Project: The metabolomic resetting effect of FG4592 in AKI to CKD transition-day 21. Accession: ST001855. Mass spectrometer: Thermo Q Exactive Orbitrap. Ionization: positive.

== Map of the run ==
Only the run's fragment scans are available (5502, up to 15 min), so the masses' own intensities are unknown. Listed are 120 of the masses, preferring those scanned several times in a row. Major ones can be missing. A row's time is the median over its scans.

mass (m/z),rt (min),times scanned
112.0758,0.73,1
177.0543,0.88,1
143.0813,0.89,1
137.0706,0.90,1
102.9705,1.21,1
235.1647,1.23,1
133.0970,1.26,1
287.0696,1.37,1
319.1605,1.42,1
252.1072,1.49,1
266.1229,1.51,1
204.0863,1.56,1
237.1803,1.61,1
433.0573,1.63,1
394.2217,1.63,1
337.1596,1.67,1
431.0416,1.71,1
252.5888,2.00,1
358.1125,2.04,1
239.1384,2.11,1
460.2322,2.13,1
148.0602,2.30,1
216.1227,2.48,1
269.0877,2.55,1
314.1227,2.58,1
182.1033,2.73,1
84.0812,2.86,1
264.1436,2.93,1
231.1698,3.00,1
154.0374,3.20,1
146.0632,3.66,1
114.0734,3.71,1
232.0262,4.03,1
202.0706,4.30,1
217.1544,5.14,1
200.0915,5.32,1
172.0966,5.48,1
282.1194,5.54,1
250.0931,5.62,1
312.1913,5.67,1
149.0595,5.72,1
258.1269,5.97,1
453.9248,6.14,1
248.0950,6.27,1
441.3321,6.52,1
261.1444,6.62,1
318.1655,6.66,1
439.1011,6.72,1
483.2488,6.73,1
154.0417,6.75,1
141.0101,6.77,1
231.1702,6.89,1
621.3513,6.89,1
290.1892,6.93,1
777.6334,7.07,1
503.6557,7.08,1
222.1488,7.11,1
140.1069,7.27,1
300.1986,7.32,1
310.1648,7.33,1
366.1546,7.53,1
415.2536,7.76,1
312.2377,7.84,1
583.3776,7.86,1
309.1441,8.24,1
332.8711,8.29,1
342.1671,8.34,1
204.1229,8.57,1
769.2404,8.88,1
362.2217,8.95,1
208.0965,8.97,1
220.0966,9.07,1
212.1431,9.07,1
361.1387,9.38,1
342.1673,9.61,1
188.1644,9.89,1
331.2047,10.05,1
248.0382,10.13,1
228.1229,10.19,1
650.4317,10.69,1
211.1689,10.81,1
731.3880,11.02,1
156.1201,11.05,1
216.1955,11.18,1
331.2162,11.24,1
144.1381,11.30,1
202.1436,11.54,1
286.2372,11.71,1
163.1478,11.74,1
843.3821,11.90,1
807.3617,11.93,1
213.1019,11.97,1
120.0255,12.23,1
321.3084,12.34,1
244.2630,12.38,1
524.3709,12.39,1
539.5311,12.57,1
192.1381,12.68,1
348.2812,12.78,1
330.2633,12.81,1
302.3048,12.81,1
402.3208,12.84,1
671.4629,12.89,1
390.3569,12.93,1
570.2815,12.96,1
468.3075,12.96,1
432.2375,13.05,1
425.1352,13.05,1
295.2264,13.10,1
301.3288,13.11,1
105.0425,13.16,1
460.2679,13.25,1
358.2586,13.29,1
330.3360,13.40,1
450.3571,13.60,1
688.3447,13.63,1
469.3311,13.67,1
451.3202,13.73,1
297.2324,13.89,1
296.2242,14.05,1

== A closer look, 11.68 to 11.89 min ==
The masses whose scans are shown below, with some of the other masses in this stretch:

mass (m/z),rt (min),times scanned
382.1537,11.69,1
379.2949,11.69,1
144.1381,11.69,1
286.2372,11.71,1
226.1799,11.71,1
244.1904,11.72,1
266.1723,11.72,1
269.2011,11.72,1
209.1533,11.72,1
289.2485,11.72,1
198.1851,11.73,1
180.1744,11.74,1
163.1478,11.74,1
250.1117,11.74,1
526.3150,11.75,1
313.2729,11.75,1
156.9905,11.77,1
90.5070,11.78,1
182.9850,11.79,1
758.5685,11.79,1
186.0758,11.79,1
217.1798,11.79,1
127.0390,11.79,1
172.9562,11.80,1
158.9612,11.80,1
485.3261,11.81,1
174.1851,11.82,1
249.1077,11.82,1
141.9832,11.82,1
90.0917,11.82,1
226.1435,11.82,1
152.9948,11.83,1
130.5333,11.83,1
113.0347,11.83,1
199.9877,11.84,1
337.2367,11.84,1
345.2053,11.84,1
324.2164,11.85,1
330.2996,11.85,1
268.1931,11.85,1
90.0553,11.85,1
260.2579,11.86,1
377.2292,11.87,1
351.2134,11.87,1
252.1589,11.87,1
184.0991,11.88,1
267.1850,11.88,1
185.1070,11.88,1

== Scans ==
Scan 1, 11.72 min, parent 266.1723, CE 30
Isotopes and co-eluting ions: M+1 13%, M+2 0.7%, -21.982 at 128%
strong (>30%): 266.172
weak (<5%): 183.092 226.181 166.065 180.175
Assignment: The ion is C13H25NNaO3+. This ion alone may not settle the call.

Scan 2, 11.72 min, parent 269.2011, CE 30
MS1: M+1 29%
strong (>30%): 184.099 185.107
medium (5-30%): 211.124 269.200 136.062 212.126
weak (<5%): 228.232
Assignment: Best structure, with high confidence: 6PPD, CC(C)CC(C)Nc1ccc(Nc2ccccc2)cc1 (C18H24N2, [M+H]+). Confidence 0.94. Class: Organonitrogen compounds.
Peak formulas, by exact mass: 269.200: C18H25N2+ precursor | 211.124: C14H15N2+ loss of C4H10 | 185.107: C12H13N2+ loss of C6H12 | 184.099: C12H12N2+•
Candidates for C18H24N2 [M+H]+, with the chance of each: 6PPD, CC(C)CC(C)Nc1ccc(Nc2ccccc2)cc1 (0.94) | something else (0.06)

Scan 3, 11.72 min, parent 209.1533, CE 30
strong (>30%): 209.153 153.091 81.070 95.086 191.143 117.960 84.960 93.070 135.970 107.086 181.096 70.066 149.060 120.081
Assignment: Neutral losses: H2O to 191.143, C4H8 to 153.091. Small ions: 107.086 C8H11+, 95.086 C7H11+, 93.070 C7H9+, 81.070 C6H9+. No formula scored well. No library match. The spectrum may be mixed.

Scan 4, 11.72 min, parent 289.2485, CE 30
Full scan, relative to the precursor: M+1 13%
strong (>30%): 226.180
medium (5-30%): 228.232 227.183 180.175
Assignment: Likely formula C15H29NO3 ([M+NH4]+, ion C15H33N2O3+). Confidence 0.82.
Peak formulas, by exact mass: 228.232: C14H30NO+ loss of CH3NO2 | 226.180: C13H24NO2+ | 180.175: C12H22N+
Candidates for C15H29NO3 [M+NH4]+, with the chance of each: CN(C)C(=O)CCCCCCCCCCCC(=O)O (in silico) (0.06) | CCNC(=O)CCCCCCCCCCCC(=O)O (in silico) (0.05) | N-Dodecanoyl-N-methylglycine, CCCCCCCCCCCC(=O)N(C)CC(=O)O (0.05) | Gly-C13:0, CCCCCCCCCCCCC(=O)NCC(=O)O (0.05) | something else (0.79)

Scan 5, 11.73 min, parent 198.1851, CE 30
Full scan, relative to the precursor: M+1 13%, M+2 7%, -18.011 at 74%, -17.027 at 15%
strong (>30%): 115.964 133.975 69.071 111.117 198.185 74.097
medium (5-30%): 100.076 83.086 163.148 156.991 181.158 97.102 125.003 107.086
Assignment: Best ion formula, uncertain: C12H24NO+. Confidence 0.63.
Peak formulas, by exact mass: 198.185: C12H24NO+ precursor | 181.158: C12H21O+ loss of NH3 | 163.148: C12H19+ loss of H2O + NH3 | 111.117: C8H15+ loss of C4H9NO | 107.086: C8H11+ | 100.076: C5H10NO+ loss of C7H14 | 97.102: C7H13+ | 83.086: C6H11+ | 74.097: C4H12N+ | 69.071: C5H9+

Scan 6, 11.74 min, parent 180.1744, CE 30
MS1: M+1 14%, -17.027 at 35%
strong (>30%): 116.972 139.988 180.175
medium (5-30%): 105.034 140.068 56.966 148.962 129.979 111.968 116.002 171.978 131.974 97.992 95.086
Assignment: The ion is C12H22N+. May be an in-source fragment. Some main peaks are unassigned, so the spectrum may be mixed.

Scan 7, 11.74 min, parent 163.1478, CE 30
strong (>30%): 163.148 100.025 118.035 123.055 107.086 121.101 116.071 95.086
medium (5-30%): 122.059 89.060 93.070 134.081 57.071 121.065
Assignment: Neutral losses: C3H6 to 121.101, C4H8 to 107.086, C5H8 to 95.086. Small ions: 121.101 C9H13+, 107.086 C8H11+, 95.086 C7H11+, 93.070 C7H9+. No formula scored well. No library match. The spectrum may be mixed.

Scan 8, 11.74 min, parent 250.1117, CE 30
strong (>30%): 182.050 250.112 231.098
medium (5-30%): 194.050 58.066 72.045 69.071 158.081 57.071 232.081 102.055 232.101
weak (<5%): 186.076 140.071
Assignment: Best ion formula, uncertain: C9H17N2O6+. The selected precursor is its M+1 isotope peak.

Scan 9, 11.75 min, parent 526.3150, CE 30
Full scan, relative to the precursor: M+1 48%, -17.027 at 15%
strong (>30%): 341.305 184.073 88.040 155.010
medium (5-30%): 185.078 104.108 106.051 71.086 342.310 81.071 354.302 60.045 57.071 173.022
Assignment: Tentatively the lipid LPS 18:0 (C24H48NO9P, [M+H]+). Confidence 0.92.
Peak formulas, by exact mass: 354.302: C21H40NO3+ | 341.305: C21H41O3+ | 184.073: C5H15NO4P+ | 173.022: C3H10O6P+ | 155.010: C3H8O5P+ | 106.051: C3H8NO3+ | 104.108: C5H14NO+ | 88.040: C3H6NO2+ | 81.071: C6H9+ | 71.086: C5H11+ | 60.045: C2H6NO+ | 57.071: C4H9+

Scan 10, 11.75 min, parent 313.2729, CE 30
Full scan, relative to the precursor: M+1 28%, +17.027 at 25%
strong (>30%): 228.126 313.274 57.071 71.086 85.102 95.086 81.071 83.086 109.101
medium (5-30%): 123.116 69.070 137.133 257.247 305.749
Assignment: The ion is C19H37O3+. Confidence 1.00. Class: Glycerolipids.
Peak formulas, by exact mass: 313.274: C19H37O3+ precursor | 257.247: C16H33O2+ loss of C3H4O | 137.133: C10H17+ | 123.116: C9H15+ | 109.101: C8H13+ | 95.086: C7H11+ | 85.102: C6H13+ | 83.086: C6H11+ | 81.071: C6H9+ | 71.086: C5H11+ | 69.070: C5H9+ | 57.071: C4H9+

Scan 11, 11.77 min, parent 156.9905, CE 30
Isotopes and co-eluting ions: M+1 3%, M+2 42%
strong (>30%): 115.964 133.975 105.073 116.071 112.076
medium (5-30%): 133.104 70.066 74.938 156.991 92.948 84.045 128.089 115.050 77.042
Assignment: No formula scored well. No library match.

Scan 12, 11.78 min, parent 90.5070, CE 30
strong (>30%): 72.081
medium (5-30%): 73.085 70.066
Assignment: No formula scored well. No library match. The spectrum may be mixed.

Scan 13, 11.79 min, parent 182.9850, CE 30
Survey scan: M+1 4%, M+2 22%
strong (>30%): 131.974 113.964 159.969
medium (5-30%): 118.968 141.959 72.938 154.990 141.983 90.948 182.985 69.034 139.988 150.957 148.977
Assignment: Likely inorganic or metal-containing ion. Confidence 0.80.

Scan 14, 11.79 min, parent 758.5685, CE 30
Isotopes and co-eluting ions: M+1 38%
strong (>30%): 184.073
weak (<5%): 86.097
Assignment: Likely formula C42H80NO8P ([M+H]+, ion C42H81NO8P+). Confidence 0.94. Class: Glycerophospholipids.
Peak formulas, by exact mass: 184.073: C5H15NO4P+ | 86.097: C5H12N+

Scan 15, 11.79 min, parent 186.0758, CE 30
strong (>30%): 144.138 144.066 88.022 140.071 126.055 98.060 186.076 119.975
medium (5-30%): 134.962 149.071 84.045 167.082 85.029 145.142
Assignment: Best ion formula, uncertain: C8H12NO4+. The spectrum may be mixed.

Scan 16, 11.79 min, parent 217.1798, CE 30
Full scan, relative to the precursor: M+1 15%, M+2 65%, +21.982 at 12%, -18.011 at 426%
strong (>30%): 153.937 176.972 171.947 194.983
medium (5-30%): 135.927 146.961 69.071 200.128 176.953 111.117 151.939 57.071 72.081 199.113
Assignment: Likely formula C12H24O3 ([M+H]+, ion C12H25O3+). Some main peaks are unassigned, so the spectrum may be mixed.

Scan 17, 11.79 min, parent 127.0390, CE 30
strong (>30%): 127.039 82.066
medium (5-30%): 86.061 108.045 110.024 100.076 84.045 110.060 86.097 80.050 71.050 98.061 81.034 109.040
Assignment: Small ions: 81.034 C5H5O+, 71.050 C4H7O+. No formula scored well. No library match. The spectrum may be mixed.

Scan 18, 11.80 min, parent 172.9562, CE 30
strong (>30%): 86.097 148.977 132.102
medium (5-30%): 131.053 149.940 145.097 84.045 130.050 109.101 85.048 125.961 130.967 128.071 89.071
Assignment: No formula scored well. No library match. The spectrum may be mixed.

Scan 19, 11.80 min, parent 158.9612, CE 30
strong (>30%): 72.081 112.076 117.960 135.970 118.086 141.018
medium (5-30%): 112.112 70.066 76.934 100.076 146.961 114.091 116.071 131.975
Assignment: No formula scored well. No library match. The spectrum may be mixed.

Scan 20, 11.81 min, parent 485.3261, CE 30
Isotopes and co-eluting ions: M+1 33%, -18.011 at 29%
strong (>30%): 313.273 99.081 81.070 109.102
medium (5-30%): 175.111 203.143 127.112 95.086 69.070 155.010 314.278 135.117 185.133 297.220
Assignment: Likely formula C30H44O5 ([M+H]+, ion C30H45O5+). A better scan would help confirm this. Confidence 0.79.
Peak formulas, by exact mass: 313.273: C19H37O3+ | 203.143: C14H19O+ | 185.133: C14H17+ | 175.111: C12H15O+ | 135.117: C10H15+ | 127.112: C8H15O+ | 109.102: C8H13+ | 99.081: C6H11O+ | 95.086: C7H11+ | 81.070: C6H9+ | 69.070: C5H9+

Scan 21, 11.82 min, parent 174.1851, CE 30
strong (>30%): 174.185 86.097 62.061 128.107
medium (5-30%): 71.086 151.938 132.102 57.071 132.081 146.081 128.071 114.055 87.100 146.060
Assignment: Likely formula C10H23NO ([M+H]+, ion C10H24NO+). The spectrum may be mixed.

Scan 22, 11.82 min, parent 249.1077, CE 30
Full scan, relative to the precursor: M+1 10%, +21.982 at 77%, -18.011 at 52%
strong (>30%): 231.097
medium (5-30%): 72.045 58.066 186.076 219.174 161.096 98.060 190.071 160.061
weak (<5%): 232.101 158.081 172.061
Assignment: Likely formula C9H16N2O6 ([M+H]+, ion C9H17N2O6+). Confidence 0.84.
Peak formulas, by exact mass: 231.097: C9H15N2O5+ loss of H2O | 190.071: C7H12NO5+ loss of C2H5NO | 186.076: C8H12NO4+ loss of CH5NO2 | 172.061: C7H10NO4+ loss of C2H7NO2 | 160.061: C6H10NO4+ loss of C3H7NO2 | 158.081: C7H12NO3+ loss of C2H5NO3 | 98.060: C5H8NO+ | 72.045: C3H6NO+ | 58.066: C3H8N+

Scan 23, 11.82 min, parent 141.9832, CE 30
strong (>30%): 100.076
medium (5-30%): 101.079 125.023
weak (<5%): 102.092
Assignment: No formula scored well. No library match. The spectrum may be mixed.

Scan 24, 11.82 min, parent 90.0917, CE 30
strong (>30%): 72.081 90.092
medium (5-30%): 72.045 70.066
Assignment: Likely Dimethylethanolamine, CN(C)CCO (C4H11NO, [M+H]+). Confidence 0.76. Class: Organonitrogen compounds. The spectrum may be mixed.
Peak formulas, by exact mass: 90.092: C4H12NO+ precursor | 72.081: C4H10N+ loss of H2O
Candidates for C4H11NO [M+H]+, with the chance of each: Dimethylethanolamine, CN(C)CCO (0.76) | something else (0.24)

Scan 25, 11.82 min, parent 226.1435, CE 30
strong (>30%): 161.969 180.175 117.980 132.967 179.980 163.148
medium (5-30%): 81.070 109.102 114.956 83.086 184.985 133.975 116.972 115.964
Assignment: Best ion formula, uncertain: C12H20NO3+. Some main peaks are unassigned, so the spectrum may be mixed. The spectrum may be mixed.

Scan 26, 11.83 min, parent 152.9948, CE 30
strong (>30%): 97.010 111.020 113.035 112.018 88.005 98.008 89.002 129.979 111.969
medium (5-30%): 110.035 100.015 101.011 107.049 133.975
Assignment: No formula scored well. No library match. The spectrum may be mixed.

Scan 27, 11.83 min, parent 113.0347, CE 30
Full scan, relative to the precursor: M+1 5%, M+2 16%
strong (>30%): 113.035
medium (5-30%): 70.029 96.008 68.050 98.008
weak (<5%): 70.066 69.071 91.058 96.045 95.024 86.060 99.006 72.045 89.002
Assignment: [M+H]+ of C4H4N2O2; best candidate, uncertain: Uracil, O=c1cc[nH]c(=O)[nH]1. Confidence 0.55.
Peak formulas, by exact mass: 113.035: C4H5N2O2+ precursor | 96.008: C4H2NO2+ loss of NH3 | 95.024: C4H3N2O+ loss of H2O | 70.029: C3H4NO+ loss of HNCO
Candidates for C4H4N2O2 [M+H]+, with the chance of each: Uracil, O=c1cc[nH]c(=O)[nH]1 (0.55) | something else (0.45)

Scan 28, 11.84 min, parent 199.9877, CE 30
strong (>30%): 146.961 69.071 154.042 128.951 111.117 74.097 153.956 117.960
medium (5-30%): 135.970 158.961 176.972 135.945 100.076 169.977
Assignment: Reads as iron adduct ion (FeC5H8N2O3+). Confidence 0.96. The spectrum may be mixed.

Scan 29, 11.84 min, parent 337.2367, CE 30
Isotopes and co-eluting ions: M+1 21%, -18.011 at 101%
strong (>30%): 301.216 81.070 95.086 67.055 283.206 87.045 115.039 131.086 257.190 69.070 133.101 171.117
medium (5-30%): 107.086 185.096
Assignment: Likely dinoprost, CCCCCC(O)C=CC1C(O)CC(O)C1CC=CCCCC(=O)O or a close isomer (C20H34O5, [M+H-H2O]+). Confidence 0.81.
Peak formulas, by exact mass: 301.216: C20H29O2+ loss of 2 H2O | 283.206: C20H27O+ loss of 3 H2O | 257.190: C18H25O+ | 185.096: C13H13O+ | 171.117: C13H15+ | 133.101: C10H13+ | 131.086: C10H11+ | 115.039: C5H7O3+ | 107.086: C8H11+ | 95.086: C7H11+ | 87.045: C4H7O2+ | 81.070: C6H9+ | 69.070: C5H9+ | 67.055: C5H7+

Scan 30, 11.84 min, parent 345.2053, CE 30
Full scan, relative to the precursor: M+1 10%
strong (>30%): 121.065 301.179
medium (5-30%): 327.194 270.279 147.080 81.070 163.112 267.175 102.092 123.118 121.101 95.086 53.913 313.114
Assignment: Small ions: 163.112 C11H15O+, 123.118 C9H15+, 121.101 C9H13+, 121.065 C8H9O+, 102.092 C5H12NO+, 95.086 C7H11+, 81.070 C6H9+. No formula scored well. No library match.

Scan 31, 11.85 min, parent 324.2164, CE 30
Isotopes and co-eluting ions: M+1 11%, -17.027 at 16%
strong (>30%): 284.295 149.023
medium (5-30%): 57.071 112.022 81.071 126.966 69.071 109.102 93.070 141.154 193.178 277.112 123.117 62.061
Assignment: Best ion formula, uncertain: C18H30NO4+. Some main peaks are unassigned, so the spectrum may be mixed.

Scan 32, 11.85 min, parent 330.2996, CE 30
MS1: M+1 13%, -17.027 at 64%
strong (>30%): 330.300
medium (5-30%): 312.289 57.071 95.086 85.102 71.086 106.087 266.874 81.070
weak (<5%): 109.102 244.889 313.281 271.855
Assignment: The ion is C19H40NO3+. Confidence 0.98.
Peak formulas, by exact mass: 330.300: C19H40NO3+ precursor | 109.102: C8H13+ | 106.087: C4H12NO2+ | 95.086: C7H11+ | 85.102: C6H13+ | 81.070: C6H9+ | 71.086: C5H11+ | 57.071: C4H9+

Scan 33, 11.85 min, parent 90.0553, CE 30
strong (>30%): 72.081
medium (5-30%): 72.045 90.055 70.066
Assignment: The ion is C3H8NO2+. Some main peaks are unassigned, so the spectrum may be mixed. The spectrum may be mixed.

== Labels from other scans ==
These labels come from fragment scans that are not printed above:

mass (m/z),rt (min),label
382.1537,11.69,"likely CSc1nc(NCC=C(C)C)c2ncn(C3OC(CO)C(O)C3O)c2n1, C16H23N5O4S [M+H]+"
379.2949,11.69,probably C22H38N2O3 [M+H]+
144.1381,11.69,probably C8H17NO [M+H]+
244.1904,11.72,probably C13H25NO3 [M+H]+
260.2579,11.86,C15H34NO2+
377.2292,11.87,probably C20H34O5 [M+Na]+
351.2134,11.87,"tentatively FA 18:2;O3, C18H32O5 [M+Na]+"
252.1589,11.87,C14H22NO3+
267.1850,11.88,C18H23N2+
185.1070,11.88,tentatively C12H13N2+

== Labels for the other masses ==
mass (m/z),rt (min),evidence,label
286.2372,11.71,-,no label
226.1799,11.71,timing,probably [M+H-H2O]+ of the molecule that gives 244.1904 (C13H25NO3)
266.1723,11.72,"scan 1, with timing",probably [M+Na]+ of the molecule that gives 244.1904 (C13H25NO3)
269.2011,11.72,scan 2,"6PPD, C18H24N2 [M+H]+, usually a lab contaminant"
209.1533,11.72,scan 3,no label
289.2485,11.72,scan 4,probably C15H29NO3 [M+NH4]+
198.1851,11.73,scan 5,tentatively C12H24NO+
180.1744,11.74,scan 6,probably C12H22N+ (the spectrum may be mixed)
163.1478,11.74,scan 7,no label
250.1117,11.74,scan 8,perhaps an isotope peak of C9H17N2O6+
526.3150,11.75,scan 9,"tentatively LPS 18:0, C24H48NO9P [M+H]+"
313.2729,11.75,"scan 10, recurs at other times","C19H37O3+ (perhaps background, or a peak's tail)"
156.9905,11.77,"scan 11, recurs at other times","no label (perhaps background, or a peak's tail)"
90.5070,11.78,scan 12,no label
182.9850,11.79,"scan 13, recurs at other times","probably an inorganic or metal-containing ion (perhaps background, or a peak's tail)"
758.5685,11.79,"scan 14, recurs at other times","probably C42H80NO8P [M+H]+ (perhaps background, or a peak's tail)"
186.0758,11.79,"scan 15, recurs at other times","tentatively C8H12NO4+ (the spectrum may be mixed) (perhaps background, or a peak's tail)"
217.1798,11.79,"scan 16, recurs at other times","probably C12H24O3 [M+H]+ (the spectrum may be mixed) (perhaps background, or a peak's tail)"
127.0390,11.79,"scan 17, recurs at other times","no label (perhaps background, or a peak's tail)"
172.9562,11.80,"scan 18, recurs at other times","no label (perhaps background, or a peak's tail)"
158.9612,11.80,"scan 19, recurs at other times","no label (perhaps background, or a peak's tail)"
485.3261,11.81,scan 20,probably C30H44O5 [M+H]+
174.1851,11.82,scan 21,probably C10H23NO [M+H]+ (the spectrum may be mixed)
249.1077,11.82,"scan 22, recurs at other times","probably C9H16N2O6 [M+H]+ (perhaps background, or a peak's tail)"
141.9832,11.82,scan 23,no label
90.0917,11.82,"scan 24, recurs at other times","likely Dimethylethanolamine, C4H11NO [M+H]+ (the spectrum may be mixed) (perhaps background, or a peak's tail)"
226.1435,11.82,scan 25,tentatively C12H20NO3+ (the spectrum may be mixed)
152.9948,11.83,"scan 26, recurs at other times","no label (perhaps background, or a peak's tail)"
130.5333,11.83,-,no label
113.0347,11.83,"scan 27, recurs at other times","tentatively Uracil, C4H4N2O2 [M+H]+ (perhaps background, or a peak's tail)"
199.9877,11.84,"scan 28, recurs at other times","probably an iron adduct ion (perhaps background, or a peak's tail)"
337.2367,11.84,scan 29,"likely dinoprost or an isomer, C20H34O5 [M+H-H2O]+"
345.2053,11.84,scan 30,no label
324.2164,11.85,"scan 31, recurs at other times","tentatively C18H30NO4+ (the spectrum may be mixed) (perhaps background, or a peak's tail)"
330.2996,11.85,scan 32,C19H40NO3+
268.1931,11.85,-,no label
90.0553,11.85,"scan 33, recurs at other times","probably C3H8NO2+ (the spectrum may be mixed) (perhaps background, or a peak's tail)"
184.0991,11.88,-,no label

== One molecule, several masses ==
- At 11.72 min, 3 masses probably come from one molecule, C13H25NO3: 244.1904 [M+H]+, 266.1723 [M+Na]+ and 226.1799 [M+H-H2O]+.